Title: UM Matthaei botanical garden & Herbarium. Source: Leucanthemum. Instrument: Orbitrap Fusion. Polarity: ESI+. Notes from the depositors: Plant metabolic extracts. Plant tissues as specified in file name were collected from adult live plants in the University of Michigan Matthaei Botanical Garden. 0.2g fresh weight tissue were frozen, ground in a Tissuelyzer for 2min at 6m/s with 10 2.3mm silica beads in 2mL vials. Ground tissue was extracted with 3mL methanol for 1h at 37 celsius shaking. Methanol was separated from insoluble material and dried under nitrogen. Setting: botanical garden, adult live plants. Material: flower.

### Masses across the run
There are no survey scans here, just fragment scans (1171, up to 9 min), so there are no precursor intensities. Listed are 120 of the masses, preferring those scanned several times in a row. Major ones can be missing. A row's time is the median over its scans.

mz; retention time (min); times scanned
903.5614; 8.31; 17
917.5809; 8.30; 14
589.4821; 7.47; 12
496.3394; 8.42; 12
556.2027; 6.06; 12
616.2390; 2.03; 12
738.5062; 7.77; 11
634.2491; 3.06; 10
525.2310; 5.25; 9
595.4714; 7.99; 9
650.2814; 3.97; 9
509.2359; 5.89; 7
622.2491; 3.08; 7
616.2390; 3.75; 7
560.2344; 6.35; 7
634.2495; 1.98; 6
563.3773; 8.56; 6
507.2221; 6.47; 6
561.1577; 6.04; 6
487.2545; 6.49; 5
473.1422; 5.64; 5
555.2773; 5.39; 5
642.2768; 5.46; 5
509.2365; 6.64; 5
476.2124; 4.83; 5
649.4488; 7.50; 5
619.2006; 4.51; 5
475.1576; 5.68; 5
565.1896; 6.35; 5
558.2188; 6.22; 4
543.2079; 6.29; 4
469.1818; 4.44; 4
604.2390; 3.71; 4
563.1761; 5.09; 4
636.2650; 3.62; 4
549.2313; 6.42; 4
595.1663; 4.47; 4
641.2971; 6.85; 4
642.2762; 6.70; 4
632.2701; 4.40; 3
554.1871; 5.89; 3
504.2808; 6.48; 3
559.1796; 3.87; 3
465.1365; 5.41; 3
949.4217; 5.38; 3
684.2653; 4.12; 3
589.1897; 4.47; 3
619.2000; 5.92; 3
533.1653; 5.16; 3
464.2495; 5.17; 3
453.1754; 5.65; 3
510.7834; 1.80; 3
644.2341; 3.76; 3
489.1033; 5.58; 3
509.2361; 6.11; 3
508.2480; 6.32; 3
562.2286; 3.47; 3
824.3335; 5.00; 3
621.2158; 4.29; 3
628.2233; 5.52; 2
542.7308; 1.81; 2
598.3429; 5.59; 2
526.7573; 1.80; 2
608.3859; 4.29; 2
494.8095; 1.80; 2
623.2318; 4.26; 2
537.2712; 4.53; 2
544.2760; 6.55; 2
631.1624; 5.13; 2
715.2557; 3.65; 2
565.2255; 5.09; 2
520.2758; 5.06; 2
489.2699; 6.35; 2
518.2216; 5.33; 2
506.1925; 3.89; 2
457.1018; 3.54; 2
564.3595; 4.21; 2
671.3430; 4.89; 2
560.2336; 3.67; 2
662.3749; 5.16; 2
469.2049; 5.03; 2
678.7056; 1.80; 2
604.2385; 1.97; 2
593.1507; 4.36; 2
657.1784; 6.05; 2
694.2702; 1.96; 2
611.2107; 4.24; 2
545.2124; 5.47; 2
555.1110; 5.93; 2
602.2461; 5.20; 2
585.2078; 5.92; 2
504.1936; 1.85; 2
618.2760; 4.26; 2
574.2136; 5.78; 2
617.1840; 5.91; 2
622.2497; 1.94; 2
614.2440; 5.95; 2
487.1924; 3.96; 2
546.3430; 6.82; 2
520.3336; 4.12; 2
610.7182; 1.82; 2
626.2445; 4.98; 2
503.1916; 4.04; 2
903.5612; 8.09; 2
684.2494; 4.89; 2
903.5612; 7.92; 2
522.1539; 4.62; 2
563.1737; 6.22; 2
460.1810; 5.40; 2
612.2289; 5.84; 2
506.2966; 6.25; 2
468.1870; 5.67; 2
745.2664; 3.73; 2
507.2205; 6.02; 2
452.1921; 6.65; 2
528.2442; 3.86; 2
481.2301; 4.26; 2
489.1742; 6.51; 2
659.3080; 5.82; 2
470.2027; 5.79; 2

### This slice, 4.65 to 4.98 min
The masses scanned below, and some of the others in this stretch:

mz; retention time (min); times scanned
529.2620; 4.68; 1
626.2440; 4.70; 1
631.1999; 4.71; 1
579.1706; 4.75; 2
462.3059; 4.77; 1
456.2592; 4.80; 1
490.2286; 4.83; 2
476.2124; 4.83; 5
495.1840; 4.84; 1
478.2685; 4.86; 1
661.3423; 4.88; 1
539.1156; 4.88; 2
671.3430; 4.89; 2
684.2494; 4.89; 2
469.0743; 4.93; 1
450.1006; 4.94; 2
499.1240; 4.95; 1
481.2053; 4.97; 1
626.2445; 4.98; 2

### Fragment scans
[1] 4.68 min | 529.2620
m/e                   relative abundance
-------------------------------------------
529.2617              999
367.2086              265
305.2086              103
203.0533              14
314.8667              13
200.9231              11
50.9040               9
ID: Likely formula C24H42O11 ([M+Na]+, ion C24H42NaO11+). Confidence 0.98.
Peak formulas, by exact mass:
- 203.0533 C6H12NaO6+
- 305.2086 C17H30NaO3+
- 367.2086 C18H32NaO6+
- 529.2617 C24H42NaO11+ precursor

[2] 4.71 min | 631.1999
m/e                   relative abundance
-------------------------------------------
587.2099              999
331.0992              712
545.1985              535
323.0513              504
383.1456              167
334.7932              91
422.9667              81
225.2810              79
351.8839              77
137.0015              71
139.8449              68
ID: Ion formula probably C29H36NaO14+. Confidence 0.74.
Peak formulas, by exact mass:
- 383.1456 C20H24NaO6+
- 545.1985 C26H34NaO11+
- 587.2099 C28H36NaO12+

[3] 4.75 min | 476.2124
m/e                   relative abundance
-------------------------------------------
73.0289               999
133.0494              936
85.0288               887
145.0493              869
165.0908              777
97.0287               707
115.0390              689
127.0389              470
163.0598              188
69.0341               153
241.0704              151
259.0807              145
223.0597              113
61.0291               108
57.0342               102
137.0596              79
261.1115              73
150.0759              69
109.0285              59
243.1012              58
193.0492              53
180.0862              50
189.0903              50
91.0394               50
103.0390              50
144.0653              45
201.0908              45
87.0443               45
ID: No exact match. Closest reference: Glucopyranoside, 2-phenylethyl 2-O-beta-D-xylopyranosyl-, OCC1OC(OCCc2ccccc2)C(OC2OCC(O)C(O)C2O)C(O)C1O ([M+NH4]+ 434.2021), shifted by +42.0106 (+C2H2O). Formula C21H30O11, [M+NH4]+. Most simply an acetyl group added, position undetermined. The formula is firmer than the structure.
Peak formulas, by exact mass:
- 57.0342 C3H5O+
- 61.0291 C2H5O2+
- 69.0341 C4H5O+
- 73.0289 C3H5O2+
- 85.0288 C4H5O2+
- 87.0443 C4H7O2+
- 91.0394 C3H7O3+
- 97.0287 C5H5O2+
- 103.0390 C4H7O3+
- 109.0285 C6H5O2+
- 115.0390 C5H7O3+
- 127.0389 C6H7O3+
- 133.0494 C5H9O4+
- 145.0493 C6H9O4+
- 150.0759 C5H12NO4+
- 163.0598 C6H11O5+
- 180.0862 C6H14NO5+
- 189.0903 C12H13O2+
- 193.0492 C10H9O4+
- 201.0908 C13H13O2+
- 223.0597 C11H11O5+
- 241.0704 C11H13O6+
- 243.1012 C15H15O3+
- 259.0807 C11H15O7+
- 261.1115 C15H17O4+

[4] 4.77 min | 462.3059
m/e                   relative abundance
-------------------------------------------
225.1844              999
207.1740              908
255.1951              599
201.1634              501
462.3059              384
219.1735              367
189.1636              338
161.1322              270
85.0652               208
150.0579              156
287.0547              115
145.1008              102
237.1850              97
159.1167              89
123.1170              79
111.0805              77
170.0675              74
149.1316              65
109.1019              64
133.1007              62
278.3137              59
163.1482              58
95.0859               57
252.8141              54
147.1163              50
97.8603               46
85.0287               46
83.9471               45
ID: Likely formula C23H40O8 ([M+NH4]+, ion C23H44NO8+). Confidence 0.72.
Peak formulas, by exact mass:
- 85.0287 C4H5O2+
- 85.0652 C5H9O+
- 95.0859 C7H11+
- 109.1019 C8H13+
- 111.0805 C7H11O+
- 123.1170 C9H15+
- 133.1007 C10H13+
- 145.1008 C11H13+
- 147.1163 C11H15+
- 149.1316 C11H17+
- 159.1167 C12H15+
- 161.1322 C12H17+
- 163.1482 C12H19+
- 189.1636 C14H21+
- 201.1634 C15H21+
- 207.1740 C14H23O+
- 219.1735 C15H23O+
- 225.1844 C14H25O2+
- 237.1850 C15H25O2+
- 255.1951 C15H27O3+
- 462.3059 C23H44NO8+ precursor

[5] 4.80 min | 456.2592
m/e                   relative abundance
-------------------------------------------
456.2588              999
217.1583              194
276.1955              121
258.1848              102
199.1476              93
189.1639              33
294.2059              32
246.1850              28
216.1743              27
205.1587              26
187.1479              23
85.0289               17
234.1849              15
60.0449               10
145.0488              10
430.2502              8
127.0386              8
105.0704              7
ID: Ion formula probably C23H38NO8+. Confidence 0.89.
Peak formulas, by exact mass:
- 60.0449 C2H6NO+
- 85.0289 C4H5O2+
- 145.0488 C6H9O4+
- 187.1479 C14H19+
- 189.1639 C14H21+
- 199.1476 C15H19+
- 205.1587 C14H21O+
- 216.1743 C15H22N+
- 217.1583 C15H21O+
- 234.1849 C15H24NO+
- 246.1850 C16H24NO+
- 258.1848 C17H24NO+
- 276.1955 C17H26NO2+
- 294.2059 C17H28NO3+
- 456.2588 C23H38NO8+ precursor

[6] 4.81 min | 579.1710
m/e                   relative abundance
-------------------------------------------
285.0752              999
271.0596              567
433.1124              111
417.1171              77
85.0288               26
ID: Likely formula C27H30O14 ([M+H]+, ion C27H31O14+). Confidence 0.96.
Peak formulas, by exact mass:
- 271.0596 C15H11O5+
- 285.0752 C16H13O5+
- 417.1171 C21H21O9+
- 433.1124 C21H21O10+

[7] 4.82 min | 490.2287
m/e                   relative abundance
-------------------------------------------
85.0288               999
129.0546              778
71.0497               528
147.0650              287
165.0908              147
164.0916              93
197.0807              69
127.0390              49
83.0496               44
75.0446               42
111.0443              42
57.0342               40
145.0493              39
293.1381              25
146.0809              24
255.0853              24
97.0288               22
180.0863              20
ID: Tentatively Eugenol rutinoside, C=CCc1ccc(OC2OC(COC3OC(C)C(O)C(O)C3O)C(O)C(O)C2O)c(OC)c1 or a related isomer (C22H32O11, [M+NH4]+). Confidence 0.52.
Peak formulas, by exact mass:
- 57.0342 C3H5O+
- 71.0497 C4H7O+
- 75.0446 C3H7O2+
- 83.0496 C5H7O+
- 85.0288 C4H5O2+
- 111.0443 C6H7O2+
- 127.0390 C6H7O3+
- 129.0546 C6H9O3+
- 147.0650 C6H11O4+
- 164.0916 C6H14NO4+
- 165.0908 C10H13O2+
- 197.0807 C10H13O4+
Candidates for C22H32O11 [M+NH4]+, with the chance of each:
- Eugenol rutinoside, C=CCc1ccc(OC2OC(COC3OC(C)C(O)C(O)C3O)C(O)C(O)C2O)c(OC)c1 35%
- not listed 65%

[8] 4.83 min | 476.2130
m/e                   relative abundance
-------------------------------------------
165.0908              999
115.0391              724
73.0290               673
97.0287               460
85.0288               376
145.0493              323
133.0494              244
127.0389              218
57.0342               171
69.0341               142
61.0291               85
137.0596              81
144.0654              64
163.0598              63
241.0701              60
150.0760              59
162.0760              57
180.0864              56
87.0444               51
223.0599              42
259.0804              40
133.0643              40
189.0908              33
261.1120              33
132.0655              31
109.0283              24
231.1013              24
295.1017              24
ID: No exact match. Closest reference: a known compound, CC(C)=CCc1cc(OC2OC(COC3OCC(O)(CO)C3O)C(O)C(O)C2O)ccc1O ([M+NH4]+ 490.2283), shifted by -14.0157 (-CH2). Ion C21H34NO11+, neutral C21H30O11. The formula is firmer than the structure.
Peak formulas, by exact mass:
- 57.0342 C3H5O+
- 61.0291 C2H5O2+
- 69.0341 C4H5O+
- 73.0290 C3H5O2+
- 85.0288 C4H5O2+
- 87.0444 C4H7O2+
- 97.0287 C5H5O2+
- 109.0283 C6H5O2+
- 115.0391 C5H7O3+
- 127.0389 C6H7O3+
- 133.0494 C5H9O4+
- 145.0493 C6H9O4+
- 150.0760 C5H12NO4+
- 163.0598 C6H11O5+
- 165.0908 C10H13O2+
- 180.0864 C6H14NO5+
- 189.0908 C12H13O2+
- 223.0599 C11H11O5+
- 231.1013 C14H15O3+
- 241.0701 C11H13O6+
- 259.0804 C11H15O7+
- 261.1120 C15H17O4+
- 295.1017 C11H19O9+

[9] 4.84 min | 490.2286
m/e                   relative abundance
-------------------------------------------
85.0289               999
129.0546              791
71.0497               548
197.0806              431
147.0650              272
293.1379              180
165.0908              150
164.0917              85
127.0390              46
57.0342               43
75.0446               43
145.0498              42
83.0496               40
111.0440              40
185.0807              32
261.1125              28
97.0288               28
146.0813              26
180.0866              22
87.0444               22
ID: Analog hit: Lusitanicoside | C=CCc1ccc(OC2OC(COC3OC(C)C(O)C(O)C3O)C(O)C(O)C2O)cc1 | [M+NH4]+ | delta +30.0106 | +CH2O. Formula C22H32O11, [M+NH4]+. The scaffold is a hypothesis.
Peak formulas, by exact mass:
- 57.0342 C3H5O+
- 71.0497 C4H7O+
- 75.0446 C3H7O2+
- 83.0496 C5H7O+
- 85.0289 C4H5O2+
- 87.0444 C4H7O2+
- 97.0288 C5H5O2+
- 111.0440 C6H7O2+
- 127.0390 C6H7O3+
- 129.0546 C6H9O3+
- 145.0498 C6H9O4+
- 146.0813 C6H12NO3+
- 147.0650 C6H11O4+
- 164.0917 C6H14NO4+
- 165.0908 C10H13O2+

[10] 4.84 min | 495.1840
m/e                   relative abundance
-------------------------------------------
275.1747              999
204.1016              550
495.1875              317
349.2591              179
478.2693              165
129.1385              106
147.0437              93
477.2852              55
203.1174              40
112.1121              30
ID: Comes out with scan 7, and together they fit one molecule, C22H32O11, as [M+NH4]+ there and [M+Na]+ here. The ion is then C22H32NaO11+.

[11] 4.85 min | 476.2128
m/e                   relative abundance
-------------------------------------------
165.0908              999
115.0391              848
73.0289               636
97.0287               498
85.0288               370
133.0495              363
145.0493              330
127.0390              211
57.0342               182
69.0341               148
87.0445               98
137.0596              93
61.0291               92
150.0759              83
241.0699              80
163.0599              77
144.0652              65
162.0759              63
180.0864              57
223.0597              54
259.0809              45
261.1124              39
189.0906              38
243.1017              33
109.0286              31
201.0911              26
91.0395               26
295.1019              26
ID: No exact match. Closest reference: a known compound, CC(C)=CCc1cc(OC2OC(COC3OCC(O)(CO)C3O)C(O)C(O)C2O)ccc1O ([M+NH4]+ 490.2283), shifted by -14.0157 (-CH2). Likely C21H30O11, observed as [M+NH4]+. The link is tentative.
Peak formulas, by exact mass:
- 57.0342 C3H5O+
- 61.0291 C2H5O2+
- 69.0341 C4H5O+
- 73.0289 C3H5O2+
- 85.0288 C4H5O2+
- 87.0445 C4H7O2+
- 97.0287 C5H5O2+
- 109.0286 C6H5O2+
- 115.0391 C5H7O3+
- 127.0390 C6H7O3+
- 133.0495 C5H9O4+
- 145.0493 C6H9O4+
- 150.0759 C5H12NO4+
- 163.0599 C6H11O5+
- 165.0908 C10H13O2+
- 180.0864 C6H14NO5+
- 189.0906 C12H13O2+
- 223.0597 C11H11O5+
- 241.0699 C11H13O6+
- 243.1017 C15H15O3+
- 259.0809 C11H15O7+
- 261.1124 C15H17O4+
- 295.1019 C11H19O9+

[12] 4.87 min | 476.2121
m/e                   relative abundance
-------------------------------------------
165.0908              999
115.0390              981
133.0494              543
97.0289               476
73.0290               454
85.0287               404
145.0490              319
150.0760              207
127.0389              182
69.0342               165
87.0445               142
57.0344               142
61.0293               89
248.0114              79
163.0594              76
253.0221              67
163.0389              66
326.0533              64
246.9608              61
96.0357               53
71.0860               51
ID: Composition C21H34NO11+; not identified further. Confidence 1.00. Class: Organooxygen compounds.
Peak formulas, by exact mass:
- 57.0344 C3H5O+
- 61.0293 C2H5O2+
- 69.0342 C4H5O+
- 71.0860 C5H11+
- 73.0290 C3H5O2+
- 85.0287 C4H5O2+
- 87.0445 C4H7O2+
- 97.0289 C5H5O2+
- 115.0390 C5H7O3+
- 127.0389 C6H7O3+
- 133.0494 C5H9O4+
- 145.0490 C6H9O4+
- 150.0760 C5H12NO4+
- 163.0389 C9H7O3+
- 163.0594 C6H11O5+
- 165.0908 C10H13O2+

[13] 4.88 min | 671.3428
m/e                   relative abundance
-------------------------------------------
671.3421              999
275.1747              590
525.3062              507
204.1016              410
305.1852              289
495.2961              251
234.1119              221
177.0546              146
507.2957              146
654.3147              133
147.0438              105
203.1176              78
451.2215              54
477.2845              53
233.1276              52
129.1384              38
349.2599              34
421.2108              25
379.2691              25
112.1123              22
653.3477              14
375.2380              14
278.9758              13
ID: Likely formula C38H46N4O7 ([M+H]+, ion C38H47N4O7+). Confidence 0.96.
Peak formulas, by exact mass:
- 129.1384 C7H17N2+
- 147.0438 C9H7O2+
- 177.0546 C10H9O3+
- 203.1176 C12H15N2O+
- 204.1016 C12H14NO2+
- 233.1276 C13H17N2O2+
- 234.1119 C13H16NO3+
- 275.1747 C16H23N2O2+
- 305.1852 C17H25N2O3+
- 495.2961 C28H39N4O4+
- 507.2957 C29H39N4O4+
- 525.3062 C29H41N4O5+
- 654.3147 C38H44N3O7+
- 671.3421 C38H47N4O7+ precursor
Candidates for C38H46N4O7 [M+H]+, with the chance of each:
- COc1cc(C=CC(=O)NCCCN(CCCCNCCCNC(=O)C=Cc2ccc(O)cc2)C(=O)C=Cc2ccc(O)cc2)ccc1O (in silico) 9%
- COc1cc(C=CC(=O)N(CCCCNCCCNC(=O)C=Cc2ccc(O)cc2)CCCNC(=O)C=Cc2ccc(O)cc2)ccc1O (in silico) 6%
- not listed 85%

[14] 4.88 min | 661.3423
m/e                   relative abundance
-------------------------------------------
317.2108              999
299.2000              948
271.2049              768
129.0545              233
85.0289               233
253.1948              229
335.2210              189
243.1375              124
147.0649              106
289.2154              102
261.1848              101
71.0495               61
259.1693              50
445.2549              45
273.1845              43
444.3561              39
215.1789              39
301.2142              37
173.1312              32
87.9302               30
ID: Likely formula C32H52O14 ([M+H]+, ion C32H53O14+). Confidence 0.97.
Peak formulas, by exact mass:
- 71.0495 C4H7O+
- 85.0289 C4H5O2+
- 129.0545 C6H9O3+
- 147.0649 C6H11O4+
- 243.1375 C16H19O2+
- 253.1948 C19H25+
- 259.1693 C17H23O2+
- 261.1848 C17H25O2+
- 271.2049 C19H27O+
- 273.1845 C18H25O2+
- 289.2154 C19H29O2+
- 299.2000 C20H27O2+
- 317.2108 C20H29O3+
- 335.2210 C20H31O4+

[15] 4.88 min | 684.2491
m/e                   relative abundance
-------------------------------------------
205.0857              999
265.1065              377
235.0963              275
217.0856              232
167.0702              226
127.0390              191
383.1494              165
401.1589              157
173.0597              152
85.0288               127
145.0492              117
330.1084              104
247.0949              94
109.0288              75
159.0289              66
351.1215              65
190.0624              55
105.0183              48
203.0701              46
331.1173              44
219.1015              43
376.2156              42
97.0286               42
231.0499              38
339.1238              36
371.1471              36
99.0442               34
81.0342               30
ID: Likely formula C31H38O16 ([M+NH4]+, ion C31H42NO16+). Confidence 0.99. Class: Lignan glycosides.
Peak formulas, by exact mass:
- 85.0288 C4H5O2+
- 97.0286 C5H5O2+
- 105.0183 C3H5O4+
- 109.0288 C6H5O2+
- 127.0390 C6H7O3+
- 145.0492 C6H9O4+
- 159.0289 C6H7O5+
- 167.0702 C9H11O3+
- 173.0597 C11H9O2+
- 203.0701 C12H11O3+
- 205.0857 C12H13O3+
- 217.0856 C13H13O3+
- 219.1015 C13H15O3+
- 235.0963 C13H15O4+
- 247.0949 C14H15O4+
- 265.1065 C14H17O5+
- 330.1084 C18H18O6+•
- 331.1173 C18H19O6+
- 351.1215 C21H19O5+
- 383.1494 C22H23O6+
- 401.1589 C22H25O7+
Candidates for C31H38O16 [M+NH4]+, with the chance of each:
- COc1cc(C2OCC3C(c4cc(OC)c(OC5OC(COC(=O)CC(=O)O)C(O)C(O)C5O)c(OC)c4)OCC23)cc(OC)c1O (in silico) 22%
- not listed 78%

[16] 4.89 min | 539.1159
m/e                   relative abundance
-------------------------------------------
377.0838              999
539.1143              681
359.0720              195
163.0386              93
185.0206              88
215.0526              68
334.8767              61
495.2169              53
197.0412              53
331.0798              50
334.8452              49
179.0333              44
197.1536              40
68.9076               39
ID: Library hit: Isochlorogenic acid A; C25H24O12; [M+Na]+; O=C(C=Cc1ccc(O)c(O)c1)OC1CC(O)(C(=O)O)CC(OC(=O)C=Cc2ccc(O)c(O)c2)C1O.
Peak formulas, by exact mass:
- 163.0386 C9H7O3+ caffeoyl acylium
- 179.0333 C9H7O4+ (piece *OC(=O)C=Cc1ccc(O)c(O)c1)
- 185.0206 C9H6NaO3+
- 197.0412 C7H10NaO5+
- 215.0526 C7H12NaO6+
- 359.0720 C16H16NaO8+
- 377.0838 C16H18NaO9+
- 539.1143 C25H24NaO12+ precursor

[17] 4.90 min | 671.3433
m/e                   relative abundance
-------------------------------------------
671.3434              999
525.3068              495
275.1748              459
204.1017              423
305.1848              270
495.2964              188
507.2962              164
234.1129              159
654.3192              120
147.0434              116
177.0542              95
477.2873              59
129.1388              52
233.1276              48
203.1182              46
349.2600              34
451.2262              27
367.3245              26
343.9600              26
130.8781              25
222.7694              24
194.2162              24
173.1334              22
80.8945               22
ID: Likely formula C38H46N4O7 ([M+H]+, ion C38H47N4O7+). Confidence 0.96.
Peak formulas, by exact mass:
- 129.1388 C7H17N2+
- 147.0434 C9H7O2+
- 173.1334 C13H17+
- 177.0542 C10H9O3+
- 203.1182 C12H15N2O+
- 204.1017 C12H14NO2+
- 233.1276 C13H17N2O2+
- 234.1129 C13H16NO3+
- 275.1748 C16H23N2O2+
- 305.1848 C17H25N2O3+
- 495.2964 C28H39N4O4+
- 507.2962 C29H39N4O4+
- 525.3068 C29H41N4O5+
- 654.3192 C38H44N3O7+
- 671.3434 C38H47N4O7+ precursor
Candidates for C38H46N4O7 [M+H]+, with the chance of each:
- COc1cc(C=CC(=O)NCCCN(CCCCNCCCNC(=O)C=Cc2ccc(O)cc2)C(=O)C=Cc2ccc(O)cc2)ccc1O (in silico) 9%
- COc1cc(C=CC(=O)N(CCCCNCCCNC(=O)C=Cc2ccc(O)cc2)CCCNC(=O)C=Cc2ccc(O)cc2)ccc1O (in silico) 6%
- not listed 85%

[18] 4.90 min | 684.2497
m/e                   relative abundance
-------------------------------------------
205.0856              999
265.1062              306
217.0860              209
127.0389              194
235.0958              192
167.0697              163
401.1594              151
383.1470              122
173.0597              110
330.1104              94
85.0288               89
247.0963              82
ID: Likely formula C31H38O16 ([M+NH4]+, ion C31H42NO16+). Confidence 0.98.
Peak formulas, by exact mass:
- 85.0288 C4H5O2+
- 127.0389 C6H7O3+
- 167.0697 C9H11O3+
- 173.0597 C11H9O2+
- 205.0856 C12H13O3+
- 217.0860 C13H13O3+
- 235.0958 C13H15O4+
- 247.0963 C14H15O4+
- 265.1062 C14H17O5+
- 383.1470 C22H23O6+
- 401.1594 C22H25O7+
Candidates for C31H38O16 [M+NH4]+, with the chance of each:
- COc1cc(C2OCC3C(c4cc(OC)c(OC5OC(COC(=O)CC(=O)O)C(O)C(O)C5O)c(OC)c4)OCC23)cc(OC)c1O (in silico) 22%
- not listed 78%

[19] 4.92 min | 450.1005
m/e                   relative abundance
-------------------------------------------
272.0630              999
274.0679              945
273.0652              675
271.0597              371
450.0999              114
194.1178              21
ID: Neutral losses: C6H8O6 to 274.0679. Formula candidates: C20H20NO11+, score 0.22; C18H21NNaO11+, score 0.22.

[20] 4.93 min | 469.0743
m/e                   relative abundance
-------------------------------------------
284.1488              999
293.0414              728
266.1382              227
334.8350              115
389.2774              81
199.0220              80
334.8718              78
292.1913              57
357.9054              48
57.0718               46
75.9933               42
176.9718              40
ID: Likely formula C21H18O11 ([M+Na]+, ion C21H18NaO11+). Some main peaks are unassigned, so the spectrum may be mixed.

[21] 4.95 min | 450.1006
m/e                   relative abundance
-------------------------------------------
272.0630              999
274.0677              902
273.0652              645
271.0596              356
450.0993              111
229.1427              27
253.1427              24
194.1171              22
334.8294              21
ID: Neutral losses: C6H8O6 to 274.0677. Formula candidates: C18H21NNaO11+, score 0.50. If right, neutral C18H21NO11, [M+Na]+. Under C18H21NNaO11+: assigned product ions: 274.0677 C12H13NNaO5+, 272.0630 C7H14NO10+.

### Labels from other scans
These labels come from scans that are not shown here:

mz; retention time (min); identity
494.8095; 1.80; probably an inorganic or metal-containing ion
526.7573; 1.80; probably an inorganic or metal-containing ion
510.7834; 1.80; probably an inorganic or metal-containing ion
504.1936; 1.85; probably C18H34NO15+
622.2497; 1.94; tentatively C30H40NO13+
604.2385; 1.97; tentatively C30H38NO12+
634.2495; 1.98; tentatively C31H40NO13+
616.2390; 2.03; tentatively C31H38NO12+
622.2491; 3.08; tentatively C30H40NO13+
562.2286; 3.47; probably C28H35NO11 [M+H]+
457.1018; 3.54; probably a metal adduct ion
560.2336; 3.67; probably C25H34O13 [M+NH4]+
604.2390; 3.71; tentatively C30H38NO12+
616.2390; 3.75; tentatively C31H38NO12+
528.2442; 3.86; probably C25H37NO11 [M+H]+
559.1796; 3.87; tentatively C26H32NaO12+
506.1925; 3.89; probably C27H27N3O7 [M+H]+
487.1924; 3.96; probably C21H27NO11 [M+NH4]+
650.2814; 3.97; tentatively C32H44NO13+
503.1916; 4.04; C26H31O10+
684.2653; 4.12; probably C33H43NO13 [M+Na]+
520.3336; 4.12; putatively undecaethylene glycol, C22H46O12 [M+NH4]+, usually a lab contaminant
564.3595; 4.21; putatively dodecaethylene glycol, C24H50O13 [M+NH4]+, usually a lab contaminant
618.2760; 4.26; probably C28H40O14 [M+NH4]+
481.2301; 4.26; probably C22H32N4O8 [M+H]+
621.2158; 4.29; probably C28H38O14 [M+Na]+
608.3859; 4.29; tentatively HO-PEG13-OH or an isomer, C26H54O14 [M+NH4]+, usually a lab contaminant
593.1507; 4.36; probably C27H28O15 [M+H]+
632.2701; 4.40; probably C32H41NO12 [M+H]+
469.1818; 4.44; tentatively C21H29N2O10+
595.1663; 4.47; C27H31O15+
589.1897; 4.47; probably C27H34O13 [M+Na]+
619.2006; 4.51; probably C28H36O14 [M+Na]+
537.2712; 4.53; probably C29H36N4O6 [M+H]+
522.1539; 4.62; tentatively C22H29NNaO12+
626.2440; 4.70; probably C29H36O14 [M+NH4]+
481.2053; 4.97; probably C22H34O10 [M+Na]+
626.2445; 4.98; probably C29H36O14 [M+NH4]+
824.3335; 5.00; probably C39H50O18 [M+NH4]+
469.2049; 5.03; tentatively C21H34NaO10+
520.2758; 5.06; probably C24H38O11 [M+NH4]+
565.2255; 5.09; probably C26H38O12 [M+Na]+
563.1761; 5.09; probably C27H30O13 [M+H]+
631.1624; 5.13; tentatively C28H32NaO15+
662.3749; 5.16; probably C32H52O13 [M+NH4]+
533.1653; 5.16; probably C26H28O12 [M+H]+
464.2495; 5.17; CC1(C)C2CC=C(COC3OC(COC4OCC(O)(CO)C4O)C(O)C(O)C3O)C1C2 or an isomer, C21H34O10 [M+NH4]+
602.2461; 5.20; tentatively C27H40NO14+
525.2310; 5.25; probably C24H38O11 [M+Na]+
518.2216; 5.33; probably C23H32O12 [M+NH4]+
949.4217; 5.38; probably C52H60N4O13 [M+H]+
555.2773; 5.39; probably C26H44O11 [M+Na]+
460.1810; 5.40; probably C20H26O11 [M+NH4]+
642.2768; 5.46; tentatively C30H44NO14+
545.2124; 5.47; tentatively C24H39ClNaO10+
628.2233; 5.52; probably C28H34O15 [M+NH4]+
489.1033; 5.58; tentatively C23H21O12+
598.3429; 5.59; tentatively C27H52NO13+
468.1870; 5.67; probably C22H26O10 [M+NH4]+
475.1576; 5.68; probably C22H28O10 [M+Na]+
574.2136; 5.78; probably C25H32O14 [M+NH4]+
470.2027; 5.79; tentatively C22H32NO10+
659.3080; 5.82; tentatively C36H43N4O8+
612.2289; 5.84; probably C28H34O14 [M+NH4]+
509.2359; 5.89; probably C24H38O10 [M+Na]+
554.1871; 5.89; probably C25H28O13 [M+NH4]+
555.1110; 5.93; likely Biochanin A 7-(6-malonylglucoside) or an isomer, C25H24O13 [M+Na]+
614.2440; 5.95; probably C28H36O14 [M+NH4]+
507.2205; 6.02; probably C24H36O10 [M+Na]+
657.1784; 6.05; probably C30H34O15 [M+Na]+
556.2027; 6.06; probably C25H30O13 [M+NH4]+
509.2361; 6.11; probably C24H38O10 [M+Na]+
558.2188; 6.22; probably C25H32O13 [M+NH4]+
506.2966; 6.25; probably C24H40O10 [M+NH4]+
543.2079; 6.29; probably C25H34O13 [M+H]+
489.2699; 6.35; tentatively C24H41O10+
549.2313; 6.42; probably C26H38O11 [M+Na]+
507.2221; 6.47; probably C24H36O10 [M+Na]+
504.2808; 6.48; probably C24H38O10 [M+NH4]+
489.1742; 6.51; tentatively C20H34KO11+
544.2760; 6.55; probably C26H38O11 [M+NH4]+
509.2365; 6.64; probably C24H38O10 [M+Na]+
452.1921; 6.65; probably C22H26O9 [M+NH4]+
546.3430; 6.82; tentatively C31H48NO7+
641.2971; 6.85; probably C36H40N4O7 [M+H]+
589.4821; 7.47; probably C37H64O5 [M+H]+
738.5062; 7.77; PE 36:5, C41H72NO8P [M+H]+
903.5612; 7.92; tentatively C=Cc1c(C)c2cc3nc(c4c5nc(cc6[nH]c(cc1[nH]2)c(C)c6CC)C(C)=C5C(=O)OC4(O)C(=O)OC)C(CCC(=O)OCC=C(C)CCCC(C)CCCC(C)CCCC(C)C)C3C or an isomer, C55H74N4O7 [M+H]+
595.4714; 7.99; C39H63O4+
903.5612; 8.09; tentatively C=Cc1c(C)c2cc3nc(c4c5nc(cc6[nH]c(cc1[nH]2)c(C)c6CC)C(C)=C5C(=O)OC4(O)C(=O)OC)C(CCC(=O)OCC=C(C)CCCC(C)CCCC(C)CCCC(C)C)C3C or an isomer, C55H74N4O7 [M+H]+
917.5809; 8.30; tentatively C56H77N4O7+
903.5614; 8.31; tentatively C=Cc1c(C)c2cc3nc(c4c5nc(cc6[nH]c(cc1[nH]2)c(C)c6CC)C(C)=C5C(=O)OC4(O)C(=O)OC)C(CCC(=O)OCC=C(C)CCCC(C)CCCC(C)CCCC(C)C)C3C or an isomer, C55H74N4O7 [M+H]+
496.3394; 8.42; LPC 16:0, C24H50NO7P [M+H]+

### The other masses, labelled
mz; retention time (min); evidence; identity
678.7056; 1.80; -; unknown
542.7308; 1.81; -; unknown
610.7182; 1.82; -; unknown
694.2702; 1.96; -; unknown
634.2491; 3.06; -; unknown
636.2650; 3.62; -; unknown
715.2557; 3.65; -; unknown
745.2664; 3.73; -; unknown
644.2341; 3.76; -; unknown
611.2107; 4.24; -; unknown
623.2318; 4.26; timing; probably [M+Na]+ of the molecule that gives 618.2760 (C28H40O14)
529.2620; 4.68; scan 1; probably C24H42O11 [M+Na]+
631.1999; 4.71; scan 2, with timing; probably [M+Na]+ of the molecule that gives 626.2440 (C29H36O14)
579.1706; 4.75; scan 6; probably C27H30O14 [M+H]+
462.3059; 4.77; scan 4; probably C23H40O8 [M+NH4]+
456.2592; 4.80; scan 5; tentatively C23H38NO8+
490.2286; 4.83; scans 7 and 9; tentatively Eugenol rutinoside or an isomer, C22H32O11 [M+NH4]+
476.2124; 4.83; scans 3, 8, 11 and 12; probably C21H30O11 [M+NH4]+
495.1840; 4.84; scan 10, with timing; probably [M+Na]+ of the molecule that gives 490.2286 (tentatively Eugenol rutinoside or an isomer)
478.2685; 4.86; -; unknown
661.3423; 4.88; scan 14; probably C32H52O14 [M+H]+
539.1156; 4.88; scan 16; putatively Isochlorogenic acid A, C25H24O12 [M+Na]+
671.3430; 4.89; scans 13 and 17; probably C38H46N4O7 [M+H]+
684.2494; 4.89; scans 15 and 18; probably C31H38O16 [M+NH4]+
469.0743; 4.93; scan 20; probably C21H18O11 [M+Na]+ (the spectrum may be mixed)
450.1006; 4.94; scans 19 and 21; unknown
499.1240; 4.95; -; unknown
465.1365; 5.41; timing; probably [M+Na]+ of the molecule that gives 460.1810 (C20H26O11)
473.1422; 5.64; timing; probably [M+Na]+ of the molecule that gives 468.1870 (C22H26O10)
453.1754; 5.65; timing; probably [M+H]+ of the molecule that gives 475.1576 (C22H28O10)
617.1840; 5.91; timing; probably [M+Na]+ of the molecule that gives 612.2289 (C28H34O14)
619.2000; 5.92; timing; probably [M+Na]+ of the molecule that gives 614.2440 (C28H36O14)
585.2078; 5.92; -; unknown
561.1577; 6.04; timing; probably [M+Na]+ of the molecule that gives 556.2027 (C25H30O13)
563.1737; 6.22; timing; probably [M+Na]+ of the molecule that gives 558.2188 (C25H32O13)
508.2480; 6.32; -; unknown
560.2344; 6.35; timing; probably [M+NH4]+ of the molecule that gives 543.2079 (C25H34O13)
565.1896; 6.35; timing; probably [M+Na]+ of the molecule that gives 543.2079 (C25H34O13)
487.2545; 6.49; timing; probably [M+H]+ of the molecule that gives 504.2808 (C24H38O10)
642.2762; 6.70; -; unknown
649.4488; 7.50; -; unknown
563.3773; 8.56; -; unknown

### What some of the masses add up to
- At 4.26 min, 2 masses probably come from one molecule, C28H40O14: 618.2760 [M+NH4]+ and 623.2318 [M+Na]+.
- At 4.70 min, 2 masses probably come from one molecule, C29H36O14: 626.2440 [M+NH4]+ and 631.1999 [M+Na]+.
- At 4.83 min, 2 masses probably come from one molecule, tentatively Eugenol rutinoside or an isomer (C22H32O11): 490.2286 [M+NH4]+ and 495.1840 [M+Na]+.
- At 5.40 min, 2 masses probably come from one molecule, C20H26O11: 460.1810 [M+NH4]+ and 465.1365 [M+Na]+.
- At 5.67 min, 2 masses probably come from one molecule, C22H26O10: 468.1870 [M+NH4]+ and 473.1422 [M+Na]+.
- At 5.68 min, 2 masses probably come from one molecule, C22H28O10: 475.1576 [M+Na]+ and 453.1754 [M+H]+.
- At 5.84 min, 2 masses probably come from one molecule, C28H34O14: 612.2289 [M+NH4]+ and 617.1840 [M+Na]+.
- At 5.95 min, 2 masses probably come from one molecule, C28H36O14: 614.2440 [M+NH4]+ and 619.2000 [M+Na]+.
- At 6.06 min, 2 masses probably come from one molecule, C25H30O13: 556.2027 [M+NH4]+ and 561.1577 [M+Na]+.
- At 6.22 min, 2 masses probably come from one molecule, C25H32O13: 558.2188 [M+NH4]+ and 563.1737 [M+Na]+.
- At 6.29 min, 3 masses probably come from one molecule, C25H34O13: 543.2079 [M+H]+, 565.1896 [M+Na]+ and 560.2344 [M+NH4]+.
- At 6.48 min, 2 masses probably come from one molecule, C24H38O10: 504.2808 [M+NH4]+ and 487.2545 [M+H]+.